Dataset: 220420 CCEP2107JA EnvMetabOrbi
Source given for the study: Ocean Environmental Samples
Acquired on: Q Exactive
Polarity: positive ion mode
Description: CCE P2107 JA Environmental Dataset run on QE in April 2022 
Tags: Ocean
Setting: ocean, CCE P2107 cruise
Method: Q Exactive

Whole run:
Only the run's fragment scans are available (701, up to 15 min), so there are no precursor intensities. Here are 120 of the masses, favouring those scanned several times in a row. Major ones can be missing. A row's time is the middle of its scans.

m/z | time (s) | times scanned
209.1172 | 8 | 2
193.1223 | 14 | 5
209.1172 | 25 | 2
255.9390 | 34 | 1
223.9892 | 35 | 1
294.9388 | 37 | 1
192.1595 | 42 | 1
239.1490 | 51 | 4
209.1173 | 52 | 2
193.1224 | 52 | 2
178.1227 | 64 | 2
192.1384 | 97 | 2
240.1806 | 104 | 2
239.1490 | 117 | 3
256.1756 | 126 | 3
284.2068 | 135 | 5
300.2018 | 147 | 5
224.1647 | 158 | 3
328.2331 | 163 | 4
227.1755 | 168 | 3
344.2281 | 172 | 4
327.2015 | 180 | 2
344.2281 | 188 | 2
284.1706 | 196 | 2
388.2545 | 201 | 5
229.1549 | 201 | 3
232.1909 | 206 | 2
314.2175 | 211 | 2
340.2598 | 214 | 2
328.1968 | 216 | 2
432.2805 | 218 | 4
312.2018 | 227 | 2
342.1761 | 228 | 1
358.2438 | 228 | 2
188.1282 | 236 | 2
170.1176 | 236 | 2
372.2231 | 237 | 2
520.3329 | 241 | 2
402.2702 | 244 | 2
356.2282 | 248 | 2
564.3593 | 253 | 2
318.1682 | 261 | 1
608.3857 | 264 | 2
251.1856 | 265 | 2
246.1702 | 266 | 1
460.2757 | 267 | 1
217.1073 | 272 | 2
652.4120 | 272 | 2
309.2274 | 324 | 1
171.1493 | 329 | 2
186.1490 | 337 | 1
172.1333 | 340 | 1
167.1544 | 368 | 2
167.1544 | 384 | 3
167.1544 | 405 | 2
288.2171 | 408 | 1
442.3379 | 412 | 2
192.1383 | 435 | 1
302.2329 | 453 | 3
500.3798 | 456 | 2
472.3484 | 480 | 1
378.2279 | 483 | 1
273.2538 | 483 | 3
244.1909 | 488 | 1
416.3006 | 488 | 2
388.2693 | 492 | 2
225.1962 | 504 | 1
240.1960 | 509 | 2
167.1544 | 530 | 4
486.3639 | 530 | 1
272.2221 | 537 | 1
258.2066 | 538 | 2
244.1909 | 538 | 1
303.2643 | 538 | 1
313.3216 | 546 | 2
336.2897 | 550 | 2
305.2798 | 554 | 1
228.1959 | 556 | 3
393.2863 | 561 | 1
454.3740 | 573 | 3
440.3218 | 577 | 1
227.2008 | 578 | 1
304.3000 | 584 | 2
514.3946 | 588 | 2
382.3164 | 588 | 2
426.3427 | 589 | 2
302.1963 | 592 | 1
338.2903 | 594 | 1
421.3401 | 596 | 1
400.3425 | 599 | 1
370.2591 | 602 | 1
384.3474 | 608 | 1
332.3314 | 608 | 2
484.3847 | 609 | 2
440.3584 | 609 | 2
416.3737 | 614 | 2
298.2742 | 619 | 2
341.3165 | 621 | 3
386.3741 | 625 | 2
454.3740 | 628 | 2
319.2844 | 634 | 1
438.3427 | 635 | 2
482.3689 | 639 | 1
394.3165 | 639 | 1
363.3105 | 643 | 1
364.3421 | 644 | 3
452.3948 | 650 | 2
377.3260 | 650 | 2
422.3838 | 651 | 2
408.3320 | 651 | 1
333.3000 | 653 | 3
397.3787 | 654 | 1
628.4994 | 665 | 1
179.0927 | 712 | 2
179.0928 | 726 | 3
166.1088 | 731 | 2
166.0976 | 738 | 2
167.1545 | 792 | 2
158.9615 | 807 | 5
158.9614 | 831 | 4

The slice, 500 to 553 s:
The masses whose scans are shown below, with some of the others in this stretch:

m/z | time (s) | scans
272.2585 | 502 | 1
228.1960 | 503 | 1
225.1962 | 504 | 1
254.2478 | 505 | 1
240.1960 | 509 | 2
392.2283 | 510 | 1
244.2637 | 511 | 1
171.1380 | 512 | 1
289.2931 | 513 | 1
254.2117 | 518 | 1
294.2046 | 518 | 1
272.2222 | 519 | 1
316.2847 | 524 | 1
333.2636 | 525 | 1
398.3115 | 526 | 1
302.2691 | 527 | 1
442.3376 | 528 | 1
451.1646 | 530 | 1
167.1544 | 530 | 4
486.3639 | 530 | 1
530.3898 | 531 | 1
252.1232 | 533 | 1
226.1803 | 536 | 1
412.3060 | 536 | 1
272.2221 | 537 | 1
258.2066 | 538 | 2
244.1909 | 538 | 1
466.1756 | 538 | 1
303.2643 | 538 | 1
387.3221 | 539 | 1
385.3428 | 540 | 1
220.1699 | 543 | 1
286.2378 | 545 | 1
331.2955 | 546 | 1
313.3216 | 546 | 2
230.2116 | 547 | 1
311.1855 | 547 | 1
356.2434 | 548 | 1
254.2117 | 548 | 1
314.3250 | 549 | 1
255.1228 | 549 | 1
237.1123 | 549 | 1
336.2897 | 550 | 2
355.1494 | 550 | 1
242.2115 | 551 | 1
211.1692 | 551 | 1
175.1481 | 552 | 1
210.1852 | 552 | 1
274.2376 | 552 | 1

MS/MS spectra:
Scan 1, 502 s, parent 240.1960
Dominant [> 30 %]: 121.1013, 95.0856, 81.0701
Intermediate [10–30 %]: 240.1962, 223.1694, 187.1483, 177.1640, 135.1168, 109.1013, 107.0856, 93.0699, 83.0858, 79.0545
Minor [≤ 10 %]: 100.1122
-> The ion is C14H26NO2+.
Peak assignments: 79.0545 C6H7+ (C8H19NO2 lost); 81.0701 C6H9+ (C8H17NO2 lost); 83.0858 C6H11+ (C8H15NO2 lost); 93.0699 C7H9+ (C7H17NO2 lost); 95.0856 C7H11+ (C7H15NO2 lost); 107.0856 C8H11+ (C6H15NO2 lost); 109.1013 C8H13+ (C6H13NO2 lost); 121.1013 C9H13+ (C5H13NO2 lost); 135.1168 C10H15+ (C4H11NO2 lost); 177.1640 C13H21+ (CH5NO2 lost); 187.1483 C14H19+ (2 H2O + NH3 lost); 223.1694 C14H23O2+ (NH3 lost); 240.1962 precursor

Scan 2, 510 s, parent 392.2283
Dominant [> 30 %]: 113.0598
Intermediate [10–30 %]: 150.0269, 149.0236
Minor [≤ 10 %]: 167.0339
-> [M+NH4]+ of C18H30O8, probably C=C(C)C(=O)OCCOCCOCCOCCOCCOC(=O)C(=C)C.
Peak assignments: 113.0598 C6H9O2+ (*CCOC(=O)C(=C)C); 149.0236 C8H5O3+
Candidates for C18H30O8 [M+NH4]+, with the chance of each: 70% C=C(C)C(=O)OCCOCCOCCOCCOCCOC(=O)C(=C)C; 30% none of these

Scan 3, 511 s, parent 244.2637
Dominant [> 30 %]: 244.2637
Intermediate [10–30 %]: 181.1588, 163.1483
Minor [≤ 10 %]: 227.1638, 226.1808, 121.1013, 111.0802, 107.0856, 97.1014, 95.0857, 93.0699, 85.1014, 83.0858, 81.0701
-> Best ion formula, uncertain: C15H34NO+. The call may need more than this one scan.

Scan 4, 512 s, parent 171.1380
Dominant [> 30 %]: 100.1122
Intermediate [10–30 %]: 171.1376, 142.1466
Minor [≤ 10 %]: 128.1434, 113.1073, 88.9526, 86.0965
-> C10H19O2+; most likely C10H18O2 as [M+H]+. No structure assigned. Much of the strong signal is not assigned to this ion.

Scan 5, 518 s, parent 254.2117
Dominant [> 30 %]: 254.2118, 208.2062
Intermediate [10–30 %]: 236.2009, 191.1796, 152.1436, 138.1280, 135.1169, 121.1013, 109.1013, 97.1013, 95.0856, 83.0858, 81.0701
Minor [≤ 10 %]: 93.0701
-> The ion is C15H28NO2+.
Peak assignments: 81.0701 C6H9+ (C9H19NO2 lost); 83.0858 C6H11+ (C9H17NO2 lost); 93.0701 C7H9+ (C8H19NO2 lost); 95.0856 C7H11+ (C8H17NO2 lost); 97.1013 C7H13+ (C8H15NO2 lost); 109.1013 C8H13+ (C7H15NO2 lost); 121.1013 C9H13+ (C6H15NO2 lost); 135.1169 C10H15+ (C5H13NO2 lost); 138.1280 C9H16N+ (C6H12O2 lost); 152.1436 C10H18N+ (C5H10O2 lost); 191.1796 C14H23+ (CH5NO2 lost); 208.2062 C14H26N+ (CH2O2 lost); 236.2009 C15H26NO+ (H2O lost); 254.2118 precursor

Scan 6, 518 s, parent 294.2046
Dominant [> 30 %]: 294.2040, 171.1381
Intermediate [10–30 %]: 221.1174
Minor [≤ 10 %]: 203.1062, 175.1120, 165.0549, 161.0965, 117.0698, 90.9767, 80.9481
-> C15H29NNaO3+; most likely C15H29NO3 as [M+Na]+. No structure assigned. Another ion of the same compound would help confirm this.
Peak assignments: 161.0965 C11H13O+; 171.1381 C10H19O2+ (C5H10NNaO lost); 175.1120 C12H15O+; 294.2040 precursor

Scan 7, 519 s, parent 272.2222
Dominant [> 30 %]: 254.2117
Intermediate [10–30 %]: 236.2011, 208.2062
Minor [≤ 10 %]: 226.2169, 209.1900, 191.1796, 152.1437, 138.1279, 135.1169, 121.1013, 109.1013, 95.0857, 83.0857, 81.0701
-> Comes out with scan 6, and together they fit one molecule, C15H29NO3, as [M+Na]+ there and [M+H]+ here. So this ion is probably C15H30NO3+.
Peak assignments: 81.0701 C6H9+ (C9H21NO3 lost); 95.0857 C7H11+ (C8H19NO3 lost); 109.1013 C8H13+ (C7H17NO3 lost); 121.1013 C9H13+; 135.1169 C10H15+; 138.1279 C9H16N+ (C6H14O3 lost); 152.1437 C10H18N+ (C5H12O3 lost); 191.1796 C14H23+; 208.2062 C14H26N+ (CH2O2 + H2O lost); 226.2169 C14H28NO+ (CH2O2 lost); 236.2011 C15H26NO+ (2 H2O lost); 254.2117 C15H28NO2+ (H2O lost)
Candidates for C15H29NO3 [M+H]+, with the chance of each: 16% 15-amino-15-oxopentadecanoic acid, NC(=O)CCCCCCCCCCCCCC(=O)O (in silico); 84% none of these

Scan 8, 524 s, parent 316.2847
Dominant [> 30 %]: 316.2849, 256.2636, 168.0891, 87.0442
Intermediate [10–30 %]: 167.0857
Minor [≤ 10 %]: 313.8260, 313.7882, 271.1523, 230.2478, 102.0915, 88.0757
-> [M+H]+ of C18H37NO3; a weak lead is 2-[dodecyl(2-hydroxyethyl)amino]ethyl acetate, CCCCCCCCCCCCN(CCO)CCOC(C)=O or something close to it.
Peak assignments: 87.0442 C4H7O2+; 88.0757 C4H10NO+; 102.0915 C5H12NO+; 230.2478 C14H32NO+ (C4H6O2 lost); 256.2636 C16H34NO+ (C2H4O2 lost); 316.2849 precursor

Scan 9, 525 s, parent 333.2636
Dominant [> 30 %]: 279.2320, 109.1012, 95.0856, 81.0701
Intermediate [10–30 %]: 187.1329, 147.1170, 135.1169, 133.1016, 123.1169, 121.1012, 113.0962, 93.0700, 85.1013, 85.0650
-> C18H37O5+; most likely C18H36O5 as [M+H]+. No structure assigned.
Peak assignments: 81.0701 C6H9+; 85.0650 C5H9O+; 85.1013 C6H13+; 93.0700 C7H9+; 95.0856 C7H11+; 109.1012 C8H13+; 113.0962 C7H13O+; 121.1012 C9H13+; 123.1169 C9H15+; 133.1016 C10H13+; 135.1169 C10H15+; 147.1170 C11H15+; 187.1329 C10H19O3+ (C8H18O2 lost); 279.2320 C18H31O2+ (3 H2O lost)
Candidates for C18H36O5 [M+H]+, with the chance of each: 9% 9,11,12-trihydroxyoctadecanoic acid, CCCCCCC(O)C(O)CC(O)CCCCCCCC(=O)O; 6% 10,11,12-trihydroxyoctadecanoic acid, CCCCCCC(O)C(O)C(O)CCCCCCCCC(=O)O; 5% 9,10,12-trihydroxyoctadecanoic acid, CCCCCCC(O)CC(O)C(O)CCCCCCCC(=O)O; 80% none of these

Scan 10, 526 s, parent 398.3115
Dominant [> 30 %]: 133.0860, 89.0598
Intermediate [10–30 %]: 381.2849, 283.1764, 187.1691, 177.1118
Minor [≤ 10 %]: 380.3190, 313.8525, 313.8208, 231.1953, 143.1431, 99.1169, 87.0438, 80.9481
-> C19H44NO7+; most likely C19H40O7 as [M+NH4]+. No structure assigned.
Peak assignments: 89.0598 C4H9O2+; 133.0860 C6H13O3+; 143.1431 C9H19O+; 177.1118 C8H17O4+; 187.1691 C11H23O2+; 283.1764 C12H27O7+ (C7H17N lost); 381.2849 C19H41O7+ (NH3 lost)
Candidates for C19H40O7 [M+NH4]+, with the chance of each: 35% CCCCCCCOCCOCCOCCOCCOCCOCCO; 65% none of these

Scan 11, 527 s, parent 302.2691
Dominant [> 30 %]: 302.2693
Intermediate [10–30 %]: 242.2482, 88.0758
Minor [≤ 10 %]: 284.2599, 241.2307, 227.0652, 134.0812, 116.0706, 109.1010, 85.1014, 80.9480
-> The ion is C17H36NO3+. Likely class: Carboxylic acids and derivatives.
Peak assignments: 85.1014 C6H13+; 88.0758 C4H10NO+; 109.1010 C8H13+; 116.0706 C5H10NO2+ (C12H26O lost); 134.0812 C5H12NO3+ (C12H24 lost); 242.2482 C15H32NO+ (C2H4O2 lost); 302.2693 precursor

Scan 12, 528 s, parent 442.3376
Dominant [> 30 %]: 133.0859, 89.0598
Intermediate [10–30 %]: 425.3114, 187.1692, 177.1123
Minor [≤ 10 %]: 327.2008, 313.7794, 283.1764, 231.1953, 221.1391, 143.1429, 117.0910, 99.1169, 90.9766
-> C21H48NO8+; most likely C21H44O8 as [M+NH4]+. No structure assigned.
Peak assignments: 89.0598 C4H9O2+; 99.1169 C7H15+; 117.0910 C6H13O2+; 133.0859 C6H13O3+; 177.1123 C8H17O4+; 187.1692 C11H23O2+; 231.1953 C13H27O3+; 327.2008 C14H31O8+ (C7H17N lost); 425.3114 C21H45O8+ (NH3 lost)
Candidates for C21H44O8 [M+NH4]+, with the chance of each: 48% CCCCCCCOCCOCCOCCOCCOCCOCCOCCO; 6% CCC(C)CCCOCCOCCOCCOCCOCCOCCOCCO; 46% none of these

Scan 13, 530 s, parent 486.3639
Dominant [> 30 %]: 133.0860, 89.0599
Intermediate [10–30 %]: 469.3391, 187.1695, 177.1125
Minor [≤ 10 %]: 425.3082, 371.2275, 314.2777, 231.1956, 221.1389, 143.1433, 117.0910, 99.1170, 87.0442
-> [M+NH4]+ of C23H48O9; best candidate, uncertain: CCCCCCCOCCOCCOCCOCCOCCOCCOCCOCCO.
Peak assignments: 87.0442 C4H7O2+; 89.0599 C4H9O2+; 99.1170 C7H15+; 117.0910 C6H13O2+; 133.0860 C6H13O3+; 143.1433 C9H19O+; 177.1125 C8H17O4+; 187.1695 C11H23O2+; 231.1956 C13H27O3+; 371.2275 C16H35O9+ (C7H17N lost)
Candidates for C23H48O9 [M+NH4]+, with the chance of each: 52% CCCCCCCOCCOCCOCCOCCOCCOCCOCCOCCO; 3% CCC(C)CCCOCCOCCOCCOCCOCCOCCOCCOCCO; 45% none of these

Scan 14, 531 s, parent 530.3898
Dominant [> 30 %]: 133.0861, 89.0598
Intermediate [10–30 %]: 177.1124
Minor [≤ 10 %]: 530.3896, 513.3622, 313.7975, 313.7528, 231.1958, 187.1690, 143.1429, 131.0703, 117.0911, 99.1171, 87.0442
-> [M+NH4]+ of C25H52O10; best candidate, uncertain: CCCCCCCOCCOCCOCCOCCOCCOCCOCCOCCOCCO. Likely class: Organooxygen compounds.
Peak assignments: 87.0442 C4H7O2+; 89.0598 C4H9O2+; 117.0911 C6H13O2+; 133.0861 C6H13O3+; 177.1124 C8H17O4+; 187.1690 C11H23O2+; 231.1958 C13H27O3+; 530.3896 precursor
Candidates for C25H52O10 [M+NH4]+, with the chance of each: 62% CCCCCCCOCCOCCOCCOCCOCCOCCOCCOCCOCCO; 38% none of these

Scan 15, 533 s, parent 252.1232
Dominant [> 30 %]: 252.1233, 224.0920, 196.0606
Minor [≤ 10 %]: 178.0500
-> The ion is C13H18NO4+.
Peak assignments: 196.0606 C9H10NO4+ (C4H8 lost); 224.0920 C11H14NO4+ (C2H4 lost); 252.1233 precursor

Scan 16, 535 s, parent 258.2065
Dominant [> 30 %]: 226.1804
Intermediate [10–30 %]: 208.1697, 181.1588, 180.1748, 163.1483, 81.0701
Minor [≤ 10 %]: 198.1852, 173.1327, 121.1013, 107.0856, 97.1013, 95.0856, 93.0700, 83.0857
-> The ion is C14H28NO3+. Likely class: Fatty Acyls.
Peak assignments: 81.0701 C6H9+ (C8H19NO3 lost); 83.0857 C6H11+ (C8H17NO3 lost); 93.0700 C7H9+; 95.0856 C7H11+ (C7H17NO3 lost); 97.1013 C7H13+ (C7H15NO3 lost); 107.0856 C8H11+; 121.1013 C9H13+; 163.1483 C12H19+; 173.1327 C13H17+; 180.1748 C12H22N+ (C2H6O3 lost); 181.1588 C12H21O+ (C2H7NO2 lost); 198.1852 C12H24NO+ (C2H4O2 lost); 208.1697 C13H22NO+; 226.1804 C13H24NO2+ (CH4O lost)

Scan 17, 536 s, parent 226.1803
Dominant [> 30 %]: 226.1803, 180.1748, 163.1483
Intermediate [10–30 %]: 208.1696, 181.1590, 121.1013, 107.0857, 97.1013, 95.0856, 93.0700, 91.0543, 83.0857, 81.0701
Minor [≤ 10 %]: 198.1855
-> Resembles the [M+H-H2O]+ spectrum of Brassylic acid (O=C(O)CCCCCCCCCCCC(=O)O, m/z 227.1642); the precursor differs by +HN -O. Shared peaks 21, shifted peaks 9. That gives C13H24NO2+. Most simply O replaced by NH (such as acid to amide), position undetermined. Treat the relationship as a lead only.
Peak assignments: 81.0701 C6H9+ (C7H15NO2 lost); 83.0857 C6H11+ (C7H13NO2 lost); 91.0543 C7H7+; 93.0700 C7H9+ (C6H15NO2 lost); 95.0856 C7H11+ (C6H13NO2 lost); 97.1013 C7H13+ (C6H11NO2 lost); 107.0857 C8H11+ (C5H13NO2 lost); 121.1013 C9H13+ (C4H11NO2 lost); 163.1483 C12H19+ (CH5NO2 lost); 180.1748 C12H22N+ (CH2O2 lost); 181.1590 C12H21O+ (CH3NO lost); 208.1696 C13H22NO+ (H2O lost); 226.1803 precursor

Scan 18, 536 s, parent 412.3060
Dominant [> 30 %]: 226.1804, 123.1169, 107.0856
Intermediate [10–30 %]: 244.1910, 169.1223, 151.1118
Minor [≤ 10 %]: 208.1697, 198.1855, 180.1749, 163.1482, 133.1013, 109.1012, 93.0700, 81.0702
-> The ion is C23H42NO5+.
Peak assignments: 81.0702 C6H9+; 93.0700 C7H9+; 107.0856 C8H11+; 109.1012 C8H13+; 123.1169 C9H15+; 133.1013 C10H13+; 151.1118 C10H15O+; 169.1223 C10H17O2+; 180.1749 C12H22N+; 208.1697 C13H22NO+; 226.1804 C13H24NO2+ (C10H18O3 lost); 244.1910 C13H26NO3+ (C10H16O2 lost)

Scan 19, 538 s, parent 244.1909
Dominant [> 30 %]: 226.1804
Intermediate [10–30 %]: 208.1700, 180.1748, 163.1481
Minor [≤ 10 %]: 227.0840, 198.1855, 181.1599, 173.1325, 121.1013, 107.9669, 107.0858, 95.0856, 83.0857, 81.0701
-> C13H26NO3+; most likely C13H25NO3 as [M+H]+. No structure assigned.
Peak assignments: 81.0701 C6H9+ (C7H17NO3 lost); 83.0857 C6H11+ (C7H15NO3 lost); 95.0856 C7H11+ (C6H15NO3 lost); 107.0858 C8H11+; 121.1013 C9H13+; 163.1481 C12H19+; 173.1325 C13H17+; 180.1748 C12H22N+ (CH2O2 + H2O lost); 181.1599 C12H21O+ (CH5NO2 lost); 198.1855 C12H24NO+ (CH2O2 lost); 208.1700 C13H22NO+ (2 H2O lost); 226.1804 C13H24NO2+ (H2O lost)
Candidates for C13H25NO3 [M+H]+, with the chance of each: 21% 13-amino-13-oxotridecanoic acid, NC(=O)CCCCCCCCCCCC(=O)O (in silico); 79% none of these

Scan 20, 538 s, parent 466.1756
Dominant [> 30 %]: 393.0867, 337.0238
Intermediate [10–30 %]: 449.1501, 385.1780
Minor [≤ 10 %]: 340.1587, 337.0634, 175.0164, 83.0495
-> Losses from the precursor: NH3 to 449.1501. By mass alone: 83.0495 C5H7O+. No formula scored well. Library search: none.

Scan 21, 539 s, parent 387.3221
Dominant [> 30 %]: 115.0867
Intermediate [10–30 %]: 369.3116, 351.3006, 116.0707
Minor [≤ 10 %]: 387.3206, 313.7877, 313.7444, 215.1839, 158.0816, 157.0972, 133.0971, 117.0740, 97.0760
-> [M+H]+ of C21H42N2O4; a weak lead is 3-hydroxyhexadecanoyl ornithine, CCCCCCCCCCCCCC(O)CC(=O)NC(CCCN)C(=O)O or something close to it.
Peak assignments: 115.0867 C5H11N2O+; 116.0707 C5H10NO2+; 351.3006 C21H39N2O2+ (2 H2O lost); 369.3116 C21H41N2O3+ (H2O lost); 387.3206 precursor

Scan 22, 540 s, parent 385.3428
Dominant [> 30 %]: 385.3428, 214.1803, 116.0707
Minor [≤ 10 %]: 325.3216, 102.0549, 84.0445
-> C22H45N2O3+; most likely C22H44N2O3 as [M+H]+. No structure assigned.
Peak assignments: 116.0707 C5H10NO2+; 214.1803 C12H24NO2+ (C10H21NO lost); 325.3216 C20H41N2O+ (C2H4O2 lost); 385.3428 precursor

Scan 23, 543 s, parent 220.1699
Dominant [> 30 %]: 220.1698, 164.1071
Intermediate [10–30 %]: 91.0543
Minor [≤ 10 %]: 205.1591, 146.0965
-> C14H22NO+; most likely C14H21NO as [M+H]+. No structure assigned.
Peak assignments: 91.0543 C7H7+ (C7H15NO lost); 146.0965 C10H12N+ (C4H10O lost); 164.1071 C10H14NO+ (C4H8 lost); 220.1698 precursor

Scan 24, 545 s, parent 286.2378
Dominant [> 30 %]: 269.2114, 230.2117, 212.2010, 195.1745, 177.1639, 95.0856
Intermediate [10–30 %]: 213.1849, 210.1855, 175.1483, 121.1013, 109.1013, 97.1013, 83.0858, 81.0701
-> The ion is C16H32NO3+.
Peak assignments: 81.0701 C6H9+; 83.0858 C6H11+; 95.0856 C7H11+ (C9H21NO3 lost); 97.1013 C7H13+ (C9H19NO3 lost); 109.1013 C8H13+ (C8H19NO3 lost); 121.1013 C9H13+; 175.1483 C13H19+; 177.1639 C13H21+; 195.1745 C13H23O+ (C3H9NO2 lost); 210.1855 C13H24NO+ (C3H8O2 lost); 212.2010 C13H26NO+ (C3H6O2 lost); 213.1849 C13H25O2+ (C3H7NO lost); 230.2117 C13H28NO2+ (C3H4O lost); 269.2114 C16H29O3+ (NH3 lost)

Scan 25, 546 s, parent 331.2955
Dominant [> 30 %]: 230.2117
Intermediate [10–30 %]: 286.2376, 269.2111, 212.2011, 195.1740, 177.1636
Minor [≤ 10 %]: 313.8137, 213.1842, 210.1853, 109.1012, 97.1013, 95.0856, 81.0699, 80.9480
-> Losses from the precursor: C2H7N to 286.2376. By mass alone: 95.0856 C7H11+. Formula candidates: C18H39N2O3+, score 0.20. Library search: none.

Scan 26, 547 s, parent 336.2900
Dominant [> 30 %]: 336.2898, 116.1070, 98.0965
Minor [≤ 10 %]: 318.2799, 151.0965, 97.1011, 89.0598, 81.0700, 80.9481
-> C21H38NO2+; most likely C21H37NO2 as [M+H]+. No structure assigned.
Peak assignments: 98.0965 C6H12N+; 116.1070 C6H14NO+; 318.2799 C21H36NO+ (H2O lost); 336.2898 precursor

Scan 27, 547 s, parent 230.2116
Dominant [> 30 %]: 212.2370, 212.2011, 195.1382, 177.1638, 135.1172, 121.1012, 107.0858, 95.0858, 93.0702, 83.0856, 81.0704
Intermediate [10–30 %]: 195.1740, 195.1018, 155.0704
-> The ion is C13H28NO2+.
Peak assignments: 81.0704 C6H9+; 83.0856 C6H11+ (C7H17NO2 lost); 93.0702 C7H9+; 95.0858 C7H11+; 107.0858 C8H11+; 121.1012 C9H13+; 135.1172 C10H15+; 177.1638 C13H21+ (2 H2O + NH3 lost); 195.1740 C13H23O+ (H2O + NH3 lost); 212.2011 C13H26NO+ (H2O lost)
Candidates for C13H24O2 [M+NH4]+, with the chance of each: 12% CC(CO)C1CCC2C(O)CCCC12C; 3% 4-(3-hydroxybutyl)-3,5,5-trimethylcyclohex-3-en-1-ol, CC1=C(CCC(C)O)C(C)(C)CC(O)C1; 85% none of these

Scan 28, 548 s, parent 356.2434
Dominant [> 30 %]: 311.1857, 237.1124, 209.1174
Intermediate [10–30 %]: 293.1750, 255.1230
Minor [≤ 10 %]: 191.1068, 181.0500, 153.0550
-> C19H34NO5+; most likely C19H30O5 as [M+NH4]+. No structure assigned.
Peak assignments: 209.1174 C12H17O3+ (C7H17NO2 lost); 255.1230 C13H19O5+ (C6H15N lost); 293.1750 C17H25O4+; 311.1857 C17H27O5+ (C2H7N lost)

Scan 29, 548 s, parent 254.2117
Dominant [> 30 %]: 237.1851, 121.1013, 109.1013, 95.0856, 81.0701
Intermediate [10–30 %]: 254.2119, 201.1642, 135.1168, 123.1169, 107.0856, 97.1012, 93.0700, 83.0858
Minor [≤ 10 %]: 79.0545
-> The ion is C15H28NO2+.
Peak assignments: 79.0545 C6H7+ (C9H21NO2 lost); 81.0701 C6H9+ (C9H19NO2 lost); 83.0858 C6H11+ (C9H17NO2 lost); 93.0700 C7H9+ (C8H19NO2 lost); 95.0856 C7H11+ (C8H17NO2 lost); 97.1012 C7H13+ (C8H15NO2 lost); 107.0856 C8H11+ (C7H17NO2 lost); 109.1013 C8H13+ (C7H15NO2 lost); 121.1013 C9H13+ (C6H15NO2 lost); 123.1169 C9H15+ (C6H13NO2 lost); 135.1168 C10H15+ (C5H13NO2 lost); 201.1642 C15H21+ (2 H2O + NH3 lost); 237.1851 C15H25O2+ (NH3 lost); 254.2119 precursor

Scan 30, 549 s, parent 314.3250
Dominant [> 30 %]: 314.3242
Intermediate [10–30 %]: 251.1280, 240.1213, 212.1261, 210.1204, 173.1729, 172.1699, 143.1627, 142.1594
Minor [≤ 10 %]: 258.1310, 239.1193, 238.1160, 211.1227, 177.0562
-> Best ion formula, uncertain: C19H41N2O+. What was isolated is the M+1 isotope of that ion.

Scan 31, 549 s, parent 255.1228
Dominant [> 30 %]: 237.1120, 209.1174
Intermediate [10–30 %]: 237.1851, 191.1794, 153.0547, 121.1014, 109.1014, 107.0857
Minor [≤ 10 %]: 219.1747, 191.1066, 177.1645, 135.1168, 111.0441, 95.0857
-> The ion is C13H19O5+.
Peak assignments: 95.0857 C7H11+ (C6H8O5 lost); 107.0857 C8H11+ (C5H8O5 lost); 109.1014 C8H13+ (C5H6O5 lost); 111.0441 C6H7O2+ (C7H12O3 lost); 121.1014 C9H13+ (C4H6O5 lost); 135.1168 C10H15+ (C3H4O5 lost); 153.0547 C8H9O3+ (C5H10O2 lost); 191.1066 C12H15O2+ (CH2O2 + H2O lost); 209.1174 C12H17O3+ (CH2O2 lost); 237.1120 C13H17O4+ (H2O lost)

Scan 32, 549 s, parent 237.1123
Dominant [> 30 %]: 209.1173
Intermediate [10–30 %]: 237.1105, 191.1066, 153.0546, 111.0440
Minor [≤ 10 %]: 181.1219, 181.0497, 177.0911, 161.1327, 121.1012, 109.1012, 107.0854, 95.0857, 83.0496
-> The ion is C13H17O4+.
Peak assignments: 83.0496 C5H7O+ (C8H10O3 lost); 95.0857 C7H11+ (C6H6O4 lost); 107.0854 C8H11+ (C5H6O4 lost); 109.1012 C8H13+ (C5H4O4 lost); 111.0440 C6H7O2+ (C7H10O2 lost); 121.1012 C9H13+ (C4H4O4 lost); 153.0546 C8H9O3+ (C5H8O lost); 177.0911 C11H13O2+ (C2H4O2 lost); 181.0497 C9H9O4+ (C4H8 lost); 181.1219 C11H17O2+ (C2O2 lost); 191.1066 C12H15O2+ (CH2O2 lost); 209.1173 C12H17O3+ (CO lost); 237.1105 precursor

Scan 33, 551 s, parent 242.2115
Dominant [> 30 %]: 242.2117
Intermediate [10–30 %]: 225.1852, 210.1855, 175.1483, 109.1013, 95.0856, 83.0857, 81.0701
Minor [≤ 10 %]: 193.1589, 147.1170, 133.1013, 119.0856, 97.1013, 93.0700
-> The ion is C14H28NO2+.
Peak assignments: 81.0701 C6H9+ (C8H19NO2 lost); 83.0857 C6H11+ (C8H17NO2 lost); 93.0700 C7H9+; 95.0856 C7H11+ (C7H17NO2 lost); 97.1013 C7H13+ (C7H15NO2 lost); 109.1013 C8H13+ (C6H15NO2 lost); 119.0856 C9H11+; 133.1013 C10H13+; 147.1170 C11H15+; 175.1483 C13H19+; 193.1589 C13H21O+; 210.1855 C13H24NO+ (CH4O lost); 225.1852 C14H25O2+ (NH3 lost); 242.2117 precursor

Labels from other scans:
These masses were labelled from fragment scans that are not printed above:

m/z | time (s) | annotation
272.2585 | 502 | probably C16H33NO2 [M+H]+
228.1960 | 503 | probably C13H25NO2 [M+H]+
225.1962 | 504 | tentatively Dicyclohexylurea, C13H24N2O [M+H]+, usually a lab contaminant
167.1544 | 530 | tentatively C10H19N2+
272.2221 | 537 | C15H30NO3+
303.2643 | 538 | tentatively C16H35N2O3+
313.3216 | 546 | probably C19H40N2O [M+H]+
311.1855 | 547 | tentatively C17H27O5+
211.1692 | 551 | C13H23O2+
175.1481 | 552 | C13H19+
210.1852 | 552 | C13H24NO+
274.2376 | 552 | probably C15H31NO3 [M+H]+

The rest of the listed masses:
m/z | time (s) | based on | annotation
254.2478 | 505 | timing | probably [M+H-H2O]+ of the molecule that gives 272.2585 (C16H33NO2)
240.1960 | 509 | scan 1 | C14H26NO2+
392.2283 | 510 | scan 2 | likely C=C(C)C(=O)OCCOCCOCCOCCOCCOC(=O)C(=C)C, C18H30O8 [M+NH4]+, usually a lab contaminant
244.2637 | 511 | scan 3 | tentatively C15H34NO+
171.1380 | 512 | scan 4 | probably C10H18O2 [M+H]+ (the spectrum may be mixed)
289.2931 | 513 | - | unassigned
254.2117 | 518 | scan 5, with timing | probably [M+H-H2O]+ of the molecule that gives 272.2222 (C15H29NO3)
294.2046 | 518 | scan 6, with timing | probably [M+Na]+ of the molecule that gives 272.2222 (C15H29NO3)
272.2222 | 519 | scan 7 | probably C15H29NO3 [M+H]+
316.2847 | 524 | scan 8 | tentatively 2-[dodecyl(2-hydroxyethyl)amino]ethyl acetate or an isomer, C18H37NO3 [M+H]+, usually a lab contaminant
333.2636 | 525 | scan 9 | probably C18H36O5 [M+H]+
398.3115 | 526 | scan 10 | probably C19H40O7 [M+NH4]+
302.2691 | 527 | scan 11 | C17H36NO3+
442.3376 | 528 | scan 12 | probably C21H44O8 [M+NH4]+
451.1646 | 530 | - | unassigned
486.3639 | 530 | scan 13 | tentatively CCCCCCCOCCOCCOCCOCCOCCOCCOCCOCCO, C23H48O9 [M+NH4]+, usually a lab contaminant
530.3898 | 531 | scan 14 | tentatively CCCCCCCOCCOCCOCCOCCOCCOCCOCCOCCOCCO, C25H52O10 [M+NH4]+, usually a lab contaminant
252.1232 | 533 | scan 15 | C13H18NO4+
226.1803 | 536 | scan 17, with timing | probably [M+H-H2O]+ of the molecule that gives 244.1909 (C13H25NO3)
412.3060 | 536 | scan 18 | C23H42NO5+
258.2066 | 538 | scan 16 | C14H28NO3+
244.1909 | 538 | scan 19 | probably C13H25NO3 [M+H]+
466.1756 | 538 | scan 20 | unassigned
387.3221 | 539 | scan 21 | tentatively 3-hydroxyhexadecanoyl ornithine or an isomer, C21H42N2O4 [M+H]+
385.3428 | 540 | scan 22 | probably C22H44N2O3 [M+H]+
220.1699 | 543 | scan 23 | probably C14H21NO [M+H]+
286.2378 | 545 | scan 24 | C16H32NO3+
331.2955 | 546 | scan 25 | unassigned
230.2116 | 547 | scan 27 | C13H28NO2+
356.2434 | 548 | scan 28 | probably C19H30O5 [M+NH4]+
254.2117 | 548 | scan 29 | C15H28NO2+
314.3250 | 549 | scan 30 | perhaps an isotope peak of C19H41N2O+
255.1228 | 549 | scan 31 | C13H19O5+
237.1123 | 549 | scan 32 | C13H17O4+
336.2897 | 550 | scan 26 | probably C21H37NO2 [M+H]+
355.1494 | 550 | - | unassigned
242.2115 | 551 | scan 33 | C14H28NO2+

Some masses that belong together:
- At 502 s, 2 masses probably come from one molecule, C16H33NO2: 272.2585 [M+H]+ and 254.2478 [M+H-H2O]+.
- At 519 s, 3 masses probably come from one molecule, C15H29NO3: 272.2222 [M+H]+, 294.2046 [M+Na]+ and 254.2117 [M+H-H2O]+.
- At 538 s, 2 masses probably come from one molecule, C13H25NO3: 244.1909 [M+H]+ and 226.1803 [M+H-H2O]+.